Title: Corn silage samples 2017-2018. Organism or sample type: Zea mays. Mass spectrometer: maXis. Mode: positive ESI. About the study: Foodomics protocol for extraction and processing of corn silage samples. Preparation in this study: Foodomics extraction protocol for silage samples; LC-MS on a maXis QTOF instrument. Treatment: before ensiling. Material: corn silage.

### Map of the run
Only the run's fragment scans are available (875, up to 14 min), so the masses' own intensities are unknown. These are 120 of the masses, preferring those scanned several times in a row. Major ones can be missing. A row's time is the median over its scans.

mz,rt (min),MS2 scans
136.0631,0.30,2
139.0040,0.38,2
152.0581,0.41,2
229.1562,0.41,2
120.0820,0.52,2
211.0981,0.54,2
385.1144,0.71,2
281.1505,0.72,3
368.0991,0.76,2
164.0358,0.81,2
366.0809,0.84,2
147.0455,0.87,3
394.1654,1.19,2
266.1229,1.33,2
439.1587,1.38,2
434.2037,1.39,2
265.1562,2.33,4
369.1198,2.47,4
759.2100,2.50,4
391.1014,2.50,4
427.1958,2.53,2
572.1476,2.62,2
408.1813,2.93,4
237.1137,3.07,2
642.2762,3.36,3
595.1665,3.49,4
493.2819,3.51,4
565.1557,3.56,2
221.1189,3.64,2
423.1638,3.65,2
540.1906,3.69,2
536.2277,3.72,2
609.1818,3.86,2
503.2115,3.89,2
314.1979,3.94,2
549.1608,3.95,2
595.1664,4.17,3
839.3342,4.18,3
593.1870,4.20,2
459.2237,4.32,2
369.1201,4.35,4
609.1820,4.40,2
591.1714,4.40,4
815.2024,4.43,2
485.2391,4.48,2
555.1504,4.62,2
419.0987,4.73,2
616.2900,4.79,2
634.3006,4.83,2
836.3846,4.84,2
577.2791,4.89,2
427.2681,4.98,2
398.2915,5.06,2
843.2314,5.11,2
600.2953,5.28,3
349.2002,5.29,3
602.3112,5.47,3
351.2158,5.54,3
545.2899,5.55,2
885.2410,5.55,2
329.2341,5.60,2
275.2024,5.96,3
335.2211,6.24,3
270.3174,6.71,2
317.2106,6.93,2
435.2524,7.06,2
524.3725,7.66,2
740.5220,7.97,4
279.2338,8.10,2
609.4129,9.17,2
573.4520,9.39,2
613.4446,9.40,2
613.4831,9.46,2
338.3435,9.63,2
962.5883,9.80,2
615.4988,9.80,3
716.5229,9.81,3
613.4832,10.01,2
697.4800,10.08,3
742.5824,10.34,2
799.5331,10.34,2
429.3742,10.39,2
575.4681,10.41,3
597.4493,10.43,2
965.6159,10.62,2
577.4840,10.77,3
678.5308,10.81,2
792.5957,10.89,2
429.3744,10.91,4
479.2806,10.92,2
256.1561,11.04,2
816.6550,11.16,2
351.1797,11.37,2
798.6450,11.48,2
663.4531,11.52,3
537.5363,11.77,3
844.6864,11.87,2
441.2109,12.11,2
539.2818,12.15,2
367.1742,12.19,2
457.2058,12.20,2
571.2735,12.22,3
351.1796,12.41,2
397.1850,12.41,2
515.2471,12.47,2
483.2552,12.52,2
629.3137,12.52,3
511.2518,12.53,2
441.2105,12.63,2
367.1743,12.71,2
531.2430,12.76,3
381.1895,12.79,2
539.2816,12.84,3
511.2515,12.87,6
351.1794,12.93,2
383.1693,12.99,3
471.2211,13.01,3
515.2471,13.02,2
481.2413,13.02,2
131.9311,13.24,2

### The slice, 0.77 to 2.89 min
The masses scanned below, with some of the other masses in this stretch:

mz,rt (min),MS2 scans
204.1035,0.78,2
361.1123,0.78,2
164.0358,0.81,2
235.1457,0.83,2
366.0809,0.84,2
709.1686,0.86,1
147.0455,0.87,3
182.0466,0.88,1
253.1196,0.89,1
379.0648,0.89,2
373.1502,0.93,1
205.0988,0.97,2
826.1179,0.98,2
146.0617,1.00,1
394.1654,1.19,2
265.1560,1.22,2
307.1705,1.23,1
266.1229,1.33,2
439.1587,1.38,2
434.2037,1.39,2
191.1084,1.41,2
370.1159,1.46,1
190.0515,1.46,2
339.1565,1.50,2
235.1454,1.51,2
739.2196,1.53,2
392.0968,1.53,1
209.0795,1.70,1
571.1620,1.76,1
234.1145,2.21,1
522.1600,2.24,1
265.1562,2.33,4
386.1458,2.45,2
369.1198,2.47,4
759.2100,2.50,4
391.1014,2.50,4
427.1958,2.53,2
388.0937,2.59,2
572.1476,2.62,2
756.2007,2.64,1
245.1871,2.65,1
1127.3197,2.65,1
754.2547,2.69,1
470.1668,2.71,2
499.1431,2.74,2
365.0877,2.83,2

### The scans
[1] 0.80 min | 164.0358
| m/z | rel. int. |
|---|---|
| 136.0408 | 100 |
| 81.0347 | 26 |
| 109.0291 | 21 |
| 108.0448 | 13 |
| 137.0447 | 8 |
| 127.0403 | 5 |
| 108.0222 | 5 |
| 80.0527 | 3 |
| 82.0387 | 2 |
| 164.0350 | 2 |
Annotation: Ion formula C8H6NO3+; adduct and structure open. Confidence 0.99.
Annotated peaks:
  164.0350: precursor
  136.0408: C7H6NO2+ (CO lost)
  109.0291: C6H5O2+ (C2HNO lost)
  108.0448: C6H6NO+ (C2O2 lost)
  81.0347: C5H5O+ (C3HNO2 lost)

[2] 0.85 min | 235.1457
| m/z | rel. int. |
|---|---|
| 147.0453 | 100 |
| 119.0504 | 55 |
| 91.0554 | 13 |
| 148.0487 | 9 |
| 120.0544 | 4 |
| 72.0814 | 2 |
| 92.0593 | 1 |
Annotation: C13H19N2O2+; most likely C13H18N2O2 as [M+H]+. No structure assigned. Confidence 1.00. Class: Cinnamic acids and derivatives.
Annotated peaks:
  147.0453: C9H7O2+ (C4H12N2 lost)
  119.0504: C8H7O+
  91.0554: C7H7+

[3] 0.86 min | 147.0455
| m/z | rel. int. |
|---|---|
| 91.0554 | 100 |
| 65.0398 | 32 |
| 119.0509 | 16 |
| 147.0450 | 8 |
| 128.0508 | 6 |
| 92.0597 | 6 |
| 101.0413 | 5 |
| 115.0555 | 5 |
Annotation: Ion formula C9H7O2+; adduct and structure open. May be an in-source fragment. Confidence 1.00.
Annotated peaks:
  147.0450: precursor
  119.0509: C8H7O+ (CO lost)
  91.0554: C7H7+ (C2O2 lost)
  65.0398: C5H5+ (C4H2O2 lost)

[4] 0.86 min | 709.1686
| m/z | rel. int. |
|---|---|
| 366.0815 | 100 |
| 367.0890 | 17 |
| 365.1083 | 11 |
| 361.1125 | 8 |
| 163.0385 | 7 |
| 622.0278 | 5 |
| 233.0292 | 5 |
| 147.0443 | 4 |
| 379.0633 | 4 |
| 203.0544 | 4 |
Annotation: Ion formula probably C28H34N2NaO18+. Confidence 0.80.
Annotated peaks:
  163.0385: C7H8NaO3+

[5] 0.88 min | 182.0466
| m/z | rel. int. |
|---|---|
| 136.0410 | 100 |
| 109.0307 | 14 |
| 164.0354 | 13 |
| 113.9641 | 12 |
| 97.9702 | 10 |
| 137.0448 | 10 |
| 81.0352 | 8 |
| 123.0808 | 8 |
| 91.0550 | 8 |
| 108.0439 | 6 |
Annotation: C8H8NO4+; most likely C8H7NO4 as [M+H]+. No structure assigned. Confidence 0.96.
Annotated peaks:
  164.0354: C8H6NO3+ (H2O lost)
  136.0410: C7H6NO2+ (CH2O2 lost)
  109.0307: C6H5O2+ (C2H3NO2 lost)
  91.0550: C7H7+ (CHNO4 lost)
  81.0352: C5H5O+

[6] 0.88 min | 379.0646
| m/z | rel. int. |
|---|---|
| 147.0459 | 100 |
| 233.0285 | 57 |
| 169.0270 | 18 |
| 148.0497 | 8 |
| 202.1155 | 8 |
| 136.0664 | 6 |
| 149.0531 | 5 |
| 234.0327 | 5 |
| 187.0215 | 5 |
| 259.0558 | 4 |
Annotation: Tentatively Coumaroyl + C6H9O8, O=C(C=Cc1ccc(O)cc1)OC(C(=O)O)C(O)C(O)C(O)C(=O)O (C15H16O10, [M+Na]+). Confidence 0.65.
Annotated peaks:
  233.0285: C6H10NaO8+
  169.0270: C9H6NaO2+
  147.0459: C9H7O2+
Structure candidates for C15H16O10 [M+Na]+, most likely first:
  Coumaroyl + C6H9O8, O=C(C=Cc1ccc(O)cc1)OC(C(=O)O)C(O)C(O)C(O)C(=O)O (0.65)
  something else (0.35)

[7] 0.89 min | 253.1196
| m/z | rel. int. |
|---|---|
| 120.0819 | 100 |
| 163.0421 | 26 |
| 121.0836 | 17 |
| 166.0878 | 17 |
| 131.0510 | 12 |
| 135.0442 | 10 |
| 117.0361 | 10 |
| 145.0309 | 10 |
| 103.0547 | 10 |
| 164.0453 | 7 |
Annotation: [M+H]+ of C12H16N2O4; probably Ser-phe, NC(CO)C(=O)NC(Cc1ccccc1)C(=O)O or a near isomer. Confidence 0.80. Class: Carboxylic acids and derivatives.
Annotated peaks:
  166.0878: C9H12NO2+ (C3H5NO2 lost)
  163.0421: C9H7O3+ (C3H10N2O lost)
  145.0309: C9H5O2+
  135.0442: C8H7O2+
  131.0510: C9H7O+
  120.0819: C8H10N+
  117.0361: C8H5O+
  103.0547: C8H7+
Structure candidates for C12H16N2O4 [M+H]+, most likely first:
  Ser-phe, NC(CO)C(=O)NC(Cc1ccccc1)C(=O)O (0.44)
  something else (0.56)

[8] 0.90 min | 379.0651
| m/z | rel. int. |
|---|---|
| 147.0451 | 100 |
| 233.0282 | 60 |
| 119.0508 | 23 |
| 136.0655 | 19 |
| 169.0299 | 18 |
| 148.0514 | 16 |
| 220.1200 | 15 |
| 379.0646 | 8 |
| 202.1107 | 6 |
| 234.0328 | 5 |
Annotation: Tentatively Coumaroyl + C6H9O8, O=C(C=Cc1ccc(O)cc1)OC(C(=O)O)C(O)C(O)C(O)C(=O)O (C15H16O10, [M+Na]+). Confidence 0.65.
Annotated peaks:
  379.0646: precursor
  233.0282: C6H10NaO8+
  147.0451: C9H7O2+
  119.0508: C8H7O+
Structure candidates for C15H16O10 [M+Na]+, most likely first:
  Coumaroyl + C6H9O8, O=C(C=Cc1ccc(O)cc1)OC(C(=O)O)C(O)C(O)C(O)C(=O)O (0.65)
  something else (0.35)

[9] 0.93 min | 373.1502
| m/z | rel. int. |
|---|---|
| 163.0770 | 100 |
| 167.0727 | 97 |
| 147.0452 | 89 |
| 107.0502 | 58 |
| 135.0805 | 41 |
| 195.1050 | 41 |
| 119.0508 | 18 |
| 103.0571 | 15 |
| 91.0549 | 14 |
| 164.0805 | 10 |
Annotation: C17H25O9+; most likely C17H24O9 as [M+H]+. No structure assigned. Confidence 0.71.
Annotated peaks:
  195.1050: C11H15O3+
  167.0727: C9H11O3+
  163.0770: C10H11O2+
  147.0452: C9H7O2+
  135.0805: C9H11O+
  119.0508: C8H7O+
  107.0502: C7H7O+
  91.0549: C7H7+

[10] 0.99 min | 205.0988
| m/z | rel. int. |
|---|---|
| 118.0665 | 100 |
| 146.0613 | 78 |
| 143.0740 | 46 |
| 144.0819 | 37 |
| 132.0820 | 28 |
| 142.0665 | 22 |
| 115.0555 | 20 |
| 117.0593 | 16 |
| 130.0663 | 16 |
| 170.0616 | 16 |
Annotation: [M+H]+ of Tryptophan (C11H12N2O2); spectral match. NC(Cc1c[nH]c2ccccc12)C(=O)O. (Organoheterocyclic compounds / Indoles and derivatives).
Annotated peaks:
  170.0616: C11H8NO+ (H2O + NH3 lost)
  146.0613: C9H8NO+ (C2H5NO lost)
  144.0819: C10H10N+ (CH3NO2 lost)
  142.0665: C10H8N+ (CH5NO2 lost)
  132.0820: C9H10N+ (*Cc1c[nH]c2ccccc12)
  130.0663: C9H8N+ indolylmethyl (quinolinium)
  118.0665: C8H8N+ (*c1c[nH]c2ccccc12)
  115.0555: C9H7+ (C2H6N2O2 lost)

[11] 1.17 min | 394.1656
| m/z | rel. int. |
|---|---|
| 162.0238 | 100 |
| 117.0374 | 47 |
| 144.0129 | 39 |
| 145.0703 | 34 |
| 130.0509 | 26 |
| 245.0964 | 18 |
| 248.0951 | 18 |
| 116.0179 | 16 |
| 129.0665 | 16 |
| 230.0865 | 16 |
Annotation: [M+H]+ of C15H27N3O7S; a weak lead is NC(CCC(=O)NC(CSCCCCCO)C(=O)NCC(=O)O)C(=O)O or something close to it. Confidence 0.51. Class: Carboxylic acids and derivatives.
Annotated peaks:
  248.0951: C13H14NO4+
  230.0865: C10H16NO3S+
  162.0238: C5H8NO3S+
  145.0703: C7H13OS+
  144.0129: C5H6NO2S+
  130.0509: C5H8NO3+
  129.0665: C5H9N2O2+
  117.0374: C5H9OS+
  116.0179: C4H6NOS+
Structure candidates for C15H27N3O7S [M+H]+, most likely first:
  NC(CCC(=O)NC(CSCCCCCO)C(=O)NCC(=O)O)C(=O)O (0.28)
  CCCC(O)CSCC(NC(=O)CCC(N)C(=O)O)C(=O)NCC(=O)O (0.14)
  CC(C)(CCO)SCC(NC(=O)CCC(N)C(=O)O)C(=O)NCC(=O)O (0.04)
  something else (0.54)

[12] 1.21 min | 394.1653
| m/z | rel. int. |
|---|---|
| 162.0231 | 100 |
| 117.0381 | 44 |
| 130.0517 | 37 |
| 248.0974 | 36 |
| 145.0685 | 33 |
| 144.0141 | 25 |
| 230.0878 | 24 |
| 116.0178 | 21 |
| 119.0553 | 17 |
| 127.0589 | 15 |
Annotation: [M+H]+ of C15H27N3O7S; a weak lead is NC(CCC(=O)NC(CSCCCCCO)C(=O)NCC(=O)O)C(=O)O or something close to it. Confidence 0.51. Class: Carboxylic acids and derivatives.
Annotated peaks:
  248.0974: C10H18NO4S+
  230.0878: C10H16NO3S+
  162.0231: C5H8NO3S+
  130.0517: C5H8NO3+
  127.0589: C7H11S+
  117.0381: C5H9OS+
  116.0178: C4H6NOS+
Structure candidates for C15H27N3O7S [M+H]+, most likely first:
  NC(CCC(=O)NC(CSCCCCCO)C(=O)NCC(=O)O)C(=O)O (0.28)
  CCCC(O)CSCC(NC(=O)CCC(N)C(=O)O)C(=O)NCC(=O)O (0.14)
  CC(C)(CCO)SCC(NC(=O)CCC(N)C(=O)O)C(=O)NCC(=O)O (0.04)
  something else (0.54)

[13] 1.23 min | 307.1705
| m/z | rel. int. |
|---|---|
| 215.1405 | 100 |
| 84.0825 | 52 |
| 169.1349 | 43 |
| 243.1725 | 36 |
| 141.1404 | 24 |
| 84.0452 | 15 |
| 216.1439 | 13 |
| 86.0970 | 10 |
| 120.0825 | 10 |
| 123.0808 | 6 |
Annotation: Small ions: 141.1404 C8H17N2+, 120.0825 C8H10N+, 86.0970 C5H12N+, 84.0825 C5H10N+, 84.0452 C4H6NO+. Often a marker: 84.0825 (lysine or pipecolate immonium); isomers are possible. Formula candidates: C13H27N2O4S+ 0.29.

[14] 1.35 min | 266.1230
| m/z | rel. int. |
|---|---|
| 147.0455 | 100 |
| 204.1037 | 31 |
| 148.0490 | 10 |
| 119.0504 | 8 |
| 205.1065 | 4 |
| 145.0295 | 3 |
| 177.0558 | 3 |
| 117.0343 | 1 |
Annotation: C14H20NO2S+; most likely C14H20NO2S as [M]+. No structure assigned. Confidence 0.84.
Annotated peaks:
  204.1037: C12H14NO2+ (C2H6S lost)
  147.0455: C9H7O2+
  119.0504: C8H7O+
Structure candidates for C14H20NO2S [M]+, most likely first:
  C[S+](C)CCCNC(=O)C=Cc1ccc(O)cc1 (in silico) (0.24)
  something else (0.76)

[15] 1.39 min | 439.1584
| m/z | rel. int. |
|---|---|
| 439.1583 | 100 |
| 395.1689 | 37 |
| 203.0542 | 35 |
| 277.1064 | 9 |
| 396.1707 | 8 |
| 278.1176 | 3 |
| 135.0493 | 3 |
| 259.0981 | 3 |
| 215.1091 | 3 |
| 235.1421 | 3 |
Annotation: Ion formula probably C19H28NaO10+. Confidence 0.73.
Annotated peaks:
  439.1583: precursor
  395.1689: C18H28NaO8+ (CO2 lost)
  277.1064: C13H18NaO5+
  259.0981: C13H16NaO4+
  215.1091: C14H15O2+
  203.0542: C6H12NaO6+

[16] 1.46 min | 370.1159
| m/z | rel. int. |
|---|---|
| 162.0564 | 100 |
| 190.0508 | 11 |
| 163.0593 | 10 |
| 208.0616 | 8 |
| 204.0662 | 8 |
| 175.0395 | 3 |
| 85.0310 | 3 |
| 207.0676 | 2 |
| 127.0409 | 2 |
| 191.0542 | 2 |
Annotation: C16H20NO9+; most likely C16H19NO9 as [M+H]+. No structure assigned. Confidence 0.98.
Annotated peaks:
  208.0616: C10H10NO4+
  204.0662: C11H10NO3+
  190.0508: C10H8NO3+
  162.0564: C9H8NO2+
Structure candidates for C16H19NO9 [M+H]+, most likely first:
  7-hydroxy-2-oxindole-3-acetic acid beta-glucoside, O=C(O)CC1C(=O)Nc2c(OC3OC(CO)C(O)C(O)C3O)cccc21 (0.15)
  something else (0.85)

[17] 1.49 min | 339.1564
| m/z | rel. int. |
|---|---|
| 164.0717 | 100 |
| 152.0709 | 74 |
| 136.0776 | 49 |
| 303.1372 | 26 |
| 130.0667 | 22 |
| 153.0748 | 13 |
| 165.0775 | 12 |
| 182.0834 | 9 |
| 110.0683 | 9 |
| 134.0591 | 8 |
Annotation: Ion formula C16H23N2O6+; adduct and structure open. Confidence 0.93.
Annotated peaks:
  303.1372: C16H19N2O4+ (2 H2O lost)
  182.0834: C9H12NO3+
  164.0717: C9H10NO2+
  152.0709: C8H10NO2+
  136.0776: C8H10NO+
  130.0667: C9H8N+

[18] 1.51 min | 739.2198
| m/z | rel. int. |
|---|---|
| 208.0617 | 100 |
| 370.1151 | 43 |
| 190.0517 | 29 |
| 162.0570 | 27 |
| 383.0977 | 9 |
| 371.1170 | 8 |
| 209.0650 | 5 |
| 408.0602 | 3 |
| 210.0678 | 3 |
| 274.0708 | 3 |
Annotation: Appears at about the same time as scan 16, and together they fit one molecule, C16H19NO9, as [M+H]+ there and [2M+H]+ here. That would make the ion C32H39N2O18+.
Annotated peaks:
  370.1151: C16H20NO9+
  208.0617: C10H10NO4+
  190.0517: C10H8NO3+
  162.0570: C9H8NO2+

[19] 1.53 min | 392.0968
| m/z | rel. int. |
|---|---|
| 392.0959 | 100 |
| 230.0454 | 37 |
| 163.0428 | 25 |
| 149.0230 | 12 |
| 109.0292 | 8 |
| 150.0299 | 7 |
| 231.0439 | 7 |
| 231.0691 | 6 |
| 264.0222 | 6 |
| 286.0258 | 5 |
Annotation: Appears at about the same time as scan 16, and the two masses fit one molecule, C16H19NO9, as [M+H]+ there and [M+Na]+ here. So this ion is probably C16H19NNaO9+.
Annotated peaks:
  392.0959: precursor
  231.0691: C13H11O4+
  230.0454: C10H9NNaO4+
  149.0230: C6H6NaO3+
  109.0292: C6H5O2+

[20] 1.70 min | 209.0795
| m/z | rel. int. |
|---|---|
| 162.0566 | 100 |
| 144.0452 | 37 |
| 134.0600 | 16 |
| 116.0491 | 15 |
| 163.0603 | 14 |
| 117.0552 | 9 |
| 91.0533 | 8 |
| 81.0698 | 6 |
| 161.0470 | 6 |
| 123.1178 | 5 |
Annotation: Small ions: 117.0552 C5H9O3+.

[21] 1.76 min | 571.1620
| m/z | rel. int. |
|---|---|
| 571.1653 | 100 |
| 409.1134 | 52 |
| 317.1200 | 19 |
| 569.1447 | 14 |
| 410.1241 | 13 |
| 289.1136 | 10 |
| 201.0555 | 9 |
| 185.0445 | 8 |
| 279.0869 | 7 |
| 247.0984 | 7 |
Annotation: Mass differences fit C6H10O5 to 409.1134. Formula candidates: C30H28NaO10+ 0.20.

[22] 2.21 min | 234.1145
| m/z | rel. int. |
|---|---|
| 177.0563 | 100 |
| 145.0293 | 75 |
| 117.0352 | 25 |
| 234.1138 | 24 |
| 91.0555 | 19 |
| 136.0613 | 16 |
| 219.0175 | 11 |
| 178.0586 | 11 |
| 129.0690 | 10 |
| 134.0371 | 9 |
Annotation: Ion formula C13H16NO3+; adduct and structure open. Confidence 0.99.
Annotated peaks:
  234.1138: precursor
  177.0563: C10H9O3+ (C3H7N lost)
  145.0293: C9H5O2+ (C4H11NO lost)
  117.0352: C8H5O+
  91.0555: C7H7+

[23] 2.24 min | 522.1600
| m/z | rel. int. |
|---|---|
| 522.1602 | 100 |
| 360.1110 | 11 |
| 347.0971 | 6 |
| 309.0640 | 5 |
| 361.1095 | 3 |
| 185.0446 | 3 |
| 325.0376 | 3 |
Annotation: C22H29NNaO12+; most likely C22H29NO12 as [M+Na]+. No structure assigned. Confidence 0.95.
Annotated peaks:
  522.1602: precursor
  185.0446: C6H10NaO5+
Structure candidates for C22H29NO12 [M+Na]+, most likely first:
  O=C(Cc1c[nH]c2ccccc12)OC1C(O)C(O)C(O)C(OC2OC(CO)C(O)C(O)C2O)C1O (0.19)
  something else (0.81)

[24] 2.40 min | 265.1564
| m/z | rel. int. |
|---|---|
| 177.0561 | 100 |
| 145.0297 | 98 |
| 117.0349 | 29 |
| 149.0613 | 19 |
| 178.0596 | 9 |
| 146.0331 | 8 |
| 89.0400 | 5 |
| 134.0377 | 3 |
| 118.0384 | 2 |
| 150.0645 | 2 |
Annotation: Feruloylputrescine, C14H20N2O3, [M+H]+, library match (level 2). SMILES c1(O)ccc(C=CC(=O)NCCCCN)cc1OC. Class: Phenylpropanoids and polyketides / Cinnamic acids and derivatives.
Annotated peaks:
  177.0561: C10H9O3+ feruloyl acylium
  149.0613: C9H9O2+ (*C=Cc1ccc(O)c(OC)c1)
  145.0297: C9H5O2+
  117.0349: C8H5O+
  89.0400: C7H5+

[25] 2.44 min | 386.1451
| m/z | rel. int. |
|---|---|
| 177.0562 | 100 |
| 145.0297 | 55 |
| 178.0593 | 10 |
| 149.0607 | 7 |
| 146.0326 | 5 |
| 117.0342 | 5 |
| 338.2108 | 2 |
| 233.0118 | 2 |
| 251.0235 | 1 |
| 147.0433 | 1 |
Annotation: Tentative: 3-O-Feruloylquinic acid (C17H20O9, [M+NH4]+), c1(O)ccc(C=CC(=O)OC2CC(O)(C(=O)O)CC(O)C2O)cc1OC, or a close isomer. Belongs to Organooxygen compounds.
Annotated peaks:
  177.0562: C10H9O3+
  149.0607: C9H9O2+
  145.0297: C9H5O2+
  117.0342: C8H5O+

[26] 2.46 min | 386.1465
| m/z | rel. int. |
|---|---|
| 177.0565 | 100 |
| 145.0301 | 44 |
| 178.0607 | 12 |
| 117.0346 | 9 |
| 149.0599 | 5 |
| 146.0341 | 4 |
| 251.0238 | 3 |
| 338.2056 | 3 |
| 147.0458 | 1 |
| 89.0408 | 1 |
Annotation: Formula C17H20O9, ion [M+NH4]+. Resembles 3-O-Feruloylquinic acid (COc1cc(C=CC(=O)OC2CC(O)(C(=O)O)CC(O)C2O)ccc1O) but not peak for peak; possibly an isomer. (Organic oxygen compounds / Organooxygen compounds).
Annotated peaks:
  177.0565: C10H9O3+
  149.0599: C9H9O2+
  145.0301: C9H5O2+
  117.0346: C8H5O+

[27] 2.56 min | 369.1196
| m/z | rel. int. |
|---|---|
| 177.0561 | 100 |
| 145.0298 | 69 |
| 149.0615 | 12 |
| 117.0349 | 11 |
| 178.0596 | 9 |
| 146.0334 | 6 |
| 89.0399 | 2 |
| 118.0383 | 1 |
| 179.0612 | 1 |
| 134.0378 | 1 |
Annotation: Comes out with scan 25, and the two masses fit one molecule, C17H20O9, as [M+NH4]+ there and [M+H]+ here. Tentatively 3-O-Feruloylquinic acid, COc1cc(C=CC(=O)OC2CC(O)(C(=O)O)CC(O)C2O)ccc1O (C17H20O9, [M+H]+). Confidence 0.60. Class: Organooxygen compounds.
Annotated peaks:
  177.0561: C10H9O3+
  149.0615: C9H9O2+
  145.0298: C9H5O2+
  117.0349: C8H5O+
Structure candidates for C17H20O9 [M+H]+, most likely first:
  3-O-Feruloylquinic acid, COc1cc(C=CC(=O)OC2CC(O)(C(=O)O)CC(O)C2O)ccc1O (0.60)
  COc1ccc(C=CC(=O)OC2CC(O)(C(=O)O)CC(O)C2O)cc1O (0.08)
  4-Feruloylquinic acid, COc1cc(C=CC(=O)OC2C(O)CC(O)(C(=O)O)CC2O)ccc1O (0.04)
  something else (0.28)

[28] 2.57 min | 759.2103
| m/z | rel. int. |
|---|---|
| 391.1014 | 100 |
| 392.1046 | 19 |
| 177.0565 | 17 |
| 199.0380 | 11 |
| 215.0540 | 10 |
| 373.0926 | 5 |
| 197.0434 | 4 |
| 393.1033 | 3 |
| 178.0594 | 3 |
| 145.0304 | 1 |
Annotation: Elutes with scan 25, and together they fit one molecule, C17H20O9, as [M+NH4]+ there and [2M+Na]+ here. That would make the ion C34H40NaO18+.
Annotated peaks:
  215.0540: C7H12NaO6+
  199.0380: C10H8NaO3+
  197.0434: C7H10NaO5+
  177.0565: C10H9O3+

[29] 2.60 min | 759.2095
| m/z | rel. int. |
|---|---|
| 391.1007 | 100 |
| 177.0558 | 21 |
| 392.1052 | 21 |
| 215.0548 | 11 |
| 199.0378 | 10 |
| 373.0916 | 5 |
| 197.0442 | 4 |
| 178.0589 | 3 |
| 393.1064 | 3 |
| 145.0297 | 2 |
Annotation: Comes out with scan 25, and together they fit one molecule, C17H20O9, as [M+NH4]+ there and [2M+Na]+ here. So this ion is probably C34H40NaO18+.
Annotated peaks:
  215.0548: C7H12NaO6+
  199.0378: C10H8NaO3+
  197.0442: C7H10NaO5+
  177.0558: C10H9O3+

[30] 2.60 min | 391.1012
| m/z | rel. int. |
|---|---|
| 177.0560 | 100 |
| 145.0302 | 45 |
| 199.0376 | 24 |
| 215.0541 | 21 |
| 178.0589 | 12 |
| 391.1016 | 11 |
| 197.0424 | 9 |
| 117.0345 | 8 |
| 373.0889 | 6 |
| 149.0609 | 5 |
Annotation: Elutes with scan 25, and together they fit one molecule, C17H20O9, as [M+NH4]+ there and [M+Na]+ here. Level 3: C17H20O9 | [M+Na]+ | 3-O-Feruloylquinic acid or isomer | COc1cc(C=CC(=O)OC2CC(O)(C(=O)O)CC(O)C2O)ccc1O Could also be 4-Feruloylquinic acid (COc1cc(C=CC(=O)OC2C(O)CC(O)(C(=O)O)CC2O)ccc1O). (Organic oxygen compounds > Organooxygen compounds).
Annotated peaks:
  391.1016: precursor
  215.0541: C7H12NaO6+
  199.0376: C10H8NaO3+
  177.0560: C10H9O3+
  149.0609: C9H9O2+
  145.0302: C9H5O2+
  117.0345: C8H5O+

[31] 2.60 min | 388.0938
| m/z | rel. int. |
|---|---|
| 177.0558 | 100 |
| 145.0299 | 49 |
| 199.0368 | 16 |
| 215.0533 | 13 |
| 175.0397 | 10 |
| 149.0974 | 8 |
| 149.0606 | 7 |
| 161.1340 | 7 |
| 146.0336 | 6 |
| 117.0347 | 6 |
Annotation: Small ions: 161.1340 C12H17+.

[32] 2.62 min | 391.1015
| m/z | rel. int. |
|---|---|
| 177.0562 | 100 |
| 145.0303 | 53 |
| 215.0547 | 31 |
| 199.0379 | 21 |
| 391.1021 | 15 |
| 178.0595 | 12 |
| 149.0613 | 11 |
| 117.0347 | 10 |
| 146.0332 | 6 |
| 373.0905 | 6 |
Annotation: Comes out with scan 25, and together they fit one molecule, C17H20O9, as [M+NH4]+ there and [M+Na]+ here. Tentative: 3-O-Feruloylquinic acid (C17H20O9, [M+Na]+), C1C(O)C(O)C(OC(=O)C=Cc2ccc(O)c(OC)c2)CC1(O)C(=O)O, or a close isomer. Could also be 4-Feruloylquinic acid (COc1cc(C=CC(=O)OC2C(O)CC(O)(C(=O)O)CC2O)ccc1O). Class: Organooxygen compounds.
Annotated peaks:
  391.1021: precursor
  373.0905: C17H18NaO8+ (H2O lost)
  215.0547: C7H12NaO6+
  199.0379: C10H8NaO3+
  177.0562: C10H9O3+
  149.0613: C9H9O2+
  145.0303: C9H5O2+
  117.0347: C8H5O+

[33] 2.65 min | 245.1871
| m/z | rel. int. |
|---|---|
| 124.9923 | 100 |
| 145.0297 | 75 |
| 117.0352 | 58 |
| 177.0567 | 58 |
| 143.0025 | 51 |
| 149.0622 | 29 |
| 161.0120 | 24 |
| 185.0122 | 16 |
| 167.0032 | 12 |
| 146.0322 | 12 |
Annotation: Ion formula C12H25N2O3+; adduct and structure open. A better scan would help confirm this. Much of the strong signal is not assigned to this ion.

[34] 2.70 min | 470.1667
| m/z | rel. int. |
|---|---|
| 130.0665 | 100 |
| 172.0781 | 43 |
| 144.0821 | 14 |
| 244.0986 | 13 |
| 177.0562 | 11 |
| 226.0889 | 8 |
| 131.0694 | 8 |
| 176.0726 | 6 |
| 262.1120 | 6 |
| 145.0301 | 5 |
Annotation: C21H28NO11+; most likely C21H27NO11 as [M+H]+. No structure assigned. Confidence 0.97.
Annotated peaks:
  262.1120: C14H16NO4+
  244.0986: C14H14NO3+
  226.0889: C14H12NO2+
  177.0562: C10H9O3+
  176.0726: C10H10NO2+
  172.0781: C11H10NO+
  145.0301: C9H5O2+
  144.0821: C10H10N+
  130.0665: C9H8N+
Structure candidates for C21H27NO11 [M+H]+, most likely first:
  O=C(Cc1cn(C2OC(CO)C(O)C2O)c2ccccc12)OCC1OC(O)C(O)C(O)C1O (in silico) (0.09)
  O=C(O)Cc1cn(C2OCC(O)C(O)C2OC2OC(CO)C(O)C(O)C2O)c2ccccc12 (0.04)
  O=C(Cc1cn(C2OC(CO)C(O)C2O)c2ccccc12)OC1OC(CO)C(O)C(O)C1O (in silico) (0.03)
  something else (0.84)

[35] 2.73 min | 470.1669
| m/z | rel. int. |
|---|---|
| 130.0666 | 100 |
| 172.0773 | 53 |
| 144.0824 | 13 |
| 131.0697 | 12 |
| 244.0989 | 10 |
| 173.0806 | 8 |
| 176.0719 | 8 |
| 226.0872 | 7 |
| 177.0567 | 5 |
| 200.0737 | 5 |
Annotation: C21H28NO11+; most likely C21H27NO11 as [M+H]+. No structure assigned. Confidence 0.99.
Annotated peaks:
  244.0989: C14H14NO3+
  226.0872: C14H12NO2+
  200.0737: C12H10NO2+
  177.0567: C10H9O3+
  176.0719: C10H10NO2+
  172.0773: C11H10NO+
  144.0824: C10H10N+
  130.0666: C9H8N+
Structure candidates for C21H27NO11 [M+H]+, most likely first:
  O=C(Cc1cn(C2OC(CO)C(O)C2O)c2ccccc12)OCC1OC(O)C(O)C(O)C1O (in silico) (0.09)
  O=C(O)Cc1cn(C2OCC(O)C(O)C2OC2OC(CO)C(O)C(O)C2O)c2ccccc12 (0.04)
  O=C(Cc1cn(C2OC(CO)C(O)C2O)c2ccccc12)OC1OC(CO)C(O)C(O)C1O (in silico) (0.03)
  something else (0.84)

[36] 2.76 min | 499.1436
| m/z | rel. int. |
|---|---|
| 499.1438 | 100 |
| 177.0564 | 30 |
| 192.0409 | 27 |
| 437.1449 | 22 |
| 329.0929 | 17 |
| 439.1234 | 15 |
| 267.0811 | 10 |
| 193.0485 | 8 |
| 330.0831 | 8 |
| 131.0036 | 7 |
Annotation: Ion formula probably C20H28NaO13+. Confidence 0.80.
Annotated peaks:
  499.1438: precursor
  439.1234: C18H24NaO11+ (C2H4O2 lost)
  437.1449: C19H26NaO10+ (CH2O3 lost)
  329.0929: C14H17O9+
  193.0485: C8H10NaO4+
  177.0564: C10H9O3+

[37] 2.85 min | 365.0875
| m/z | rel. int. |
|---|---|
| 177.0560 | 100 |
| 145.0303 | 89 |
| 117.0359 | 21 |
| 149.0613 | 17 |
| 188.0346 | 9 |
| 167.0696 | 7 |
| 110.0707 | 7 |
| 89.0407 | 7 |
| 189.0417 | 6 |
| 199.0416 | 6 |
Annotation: Small ions: 89.0407 C7H5+. Formula candidates: C15H18NaO9+ 0.36.

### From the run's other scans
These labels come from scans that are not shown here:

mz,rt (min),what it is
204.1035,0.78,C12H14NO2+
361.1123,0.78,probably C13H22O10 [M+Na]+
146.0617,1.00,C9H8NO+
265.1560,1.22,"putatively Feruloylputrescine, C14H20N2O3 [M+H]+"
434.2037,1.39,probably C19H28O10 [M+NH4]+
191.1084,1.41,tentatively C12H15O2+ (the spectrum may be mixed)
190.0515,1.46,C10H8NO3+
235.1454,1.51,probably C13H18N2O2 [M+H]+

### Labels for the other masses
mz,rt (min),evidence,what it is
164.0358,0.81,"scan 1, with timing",probably [M+H-H2O]+ of the molecule that gives 182.0466 (C8H7NO4)
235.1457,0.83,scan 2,probably C13H18N2O2 [M+H]+
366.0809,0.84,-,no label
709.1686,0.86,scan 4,tentatively C28H34N2NaO18+
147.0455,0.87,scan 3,C9H7O2+
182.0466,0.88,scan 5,probably C8H7NO4 [M+H]+
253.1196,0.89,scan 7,"likely Ser-phe or an isomer, C12H16N2O4 [M+H]+"
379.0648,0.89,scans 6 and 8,"tentatively Coumaroyl + C6H9O8, C15H16O10 [M+Na]+"
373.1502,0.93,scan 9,probably C17H24O9 [M+H]+
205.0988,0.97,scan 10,"putatively Tryptophan, C11H12N2O2 [M+H]+"
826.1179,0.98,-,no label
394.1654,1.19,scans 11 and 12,"tentatively NC(CCC(=O)NC(CSCCCCCO)C(=O)NCC(=O)O)C(=O)O or an isomer, C15H27N3O7S [M+H]+"
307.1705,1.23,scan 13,no label
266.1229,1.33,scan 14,probably C14H20NO2S [M]+
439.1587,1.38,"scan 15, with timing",probably [M+Na]+ of the molecule that gives 434.2037 (C19H28O10)
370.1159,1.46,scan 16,probably C16H19NO9 [M+H]+
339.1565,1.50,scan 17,C16H23N2O6+
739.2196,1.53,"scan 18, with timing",probably [2M+H]+ of the molecule that gives 370.1159 (C16H19NO9)
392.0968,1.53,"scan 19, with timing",probably [M+Na]+ of the molecule that gives 370.1159 (C16H19NO9)
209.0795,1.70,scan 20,no label
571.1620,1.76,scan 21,no label
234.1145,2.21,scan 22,C13H16NO3+
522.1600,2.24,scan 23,probably C22H29NO12 [M+Na]+
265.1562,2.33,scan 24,"putatively Feruloylputrescine, C14H20N2O3 [M+H]+"
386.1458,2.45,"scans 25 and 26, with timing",probably [M+NH4]+ of the molecule that gives 369.1198 (tentatively 3-O-Feruloylquinic acid)
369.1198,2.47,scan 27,"tentatively 3-O-Feruloylquinic acid, C17H20O9 [M+H]+"
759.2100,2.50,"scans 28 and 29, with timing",probably [2M+Na]+ of the molecule that gives 369.1198 (tentatively 3-O-Feruloylquinic acid)
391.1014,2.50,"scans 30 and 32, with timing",probably [M+Na]+ of the molecule that gives 369.1198 (tentatively 3-O-Feruloylquinic acid)
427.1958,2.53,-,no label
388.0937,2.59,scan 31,no label
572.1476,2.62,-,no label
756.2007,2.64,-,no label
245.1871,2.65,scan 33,probably C12H25N2O3+ (the spectrum may be mixed)
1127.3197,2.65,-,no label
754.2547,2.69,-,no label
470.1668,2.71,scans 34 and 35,probably C21H27NO11 [M+H]+
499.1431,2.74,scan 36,tentatively C20H28NaO13+
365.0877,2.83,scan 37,no label

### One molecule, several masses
- At 0.88 min, 2 masses probably come from one molecule, C8H7NO4: 182.0466 [M+H]+ and 164.0358 [M+H-H2O]+.
- At 1.39 min, 2 masses probably come from one molecule, C19H28O10: 434.2037 [M+NH4]+ and 439.1587 [M+Na]+.
- At 1.46 min, 3 masses probably come from one molecule, C16H19NO9: 370.1159 [M+H]+, 392.0968 [M+Na]+ and 739.2196 [2M+H]+.
- At 2.47 min, 4 masses probably come from one molecule, tentatively 3-O-Feruloylquinic acid (C17H20O9): 369.1198 [M+H]+, 391.1014 [M+Na]+, 386.1458 [M+NH4]+ and 759.2100 [2M+Na]+.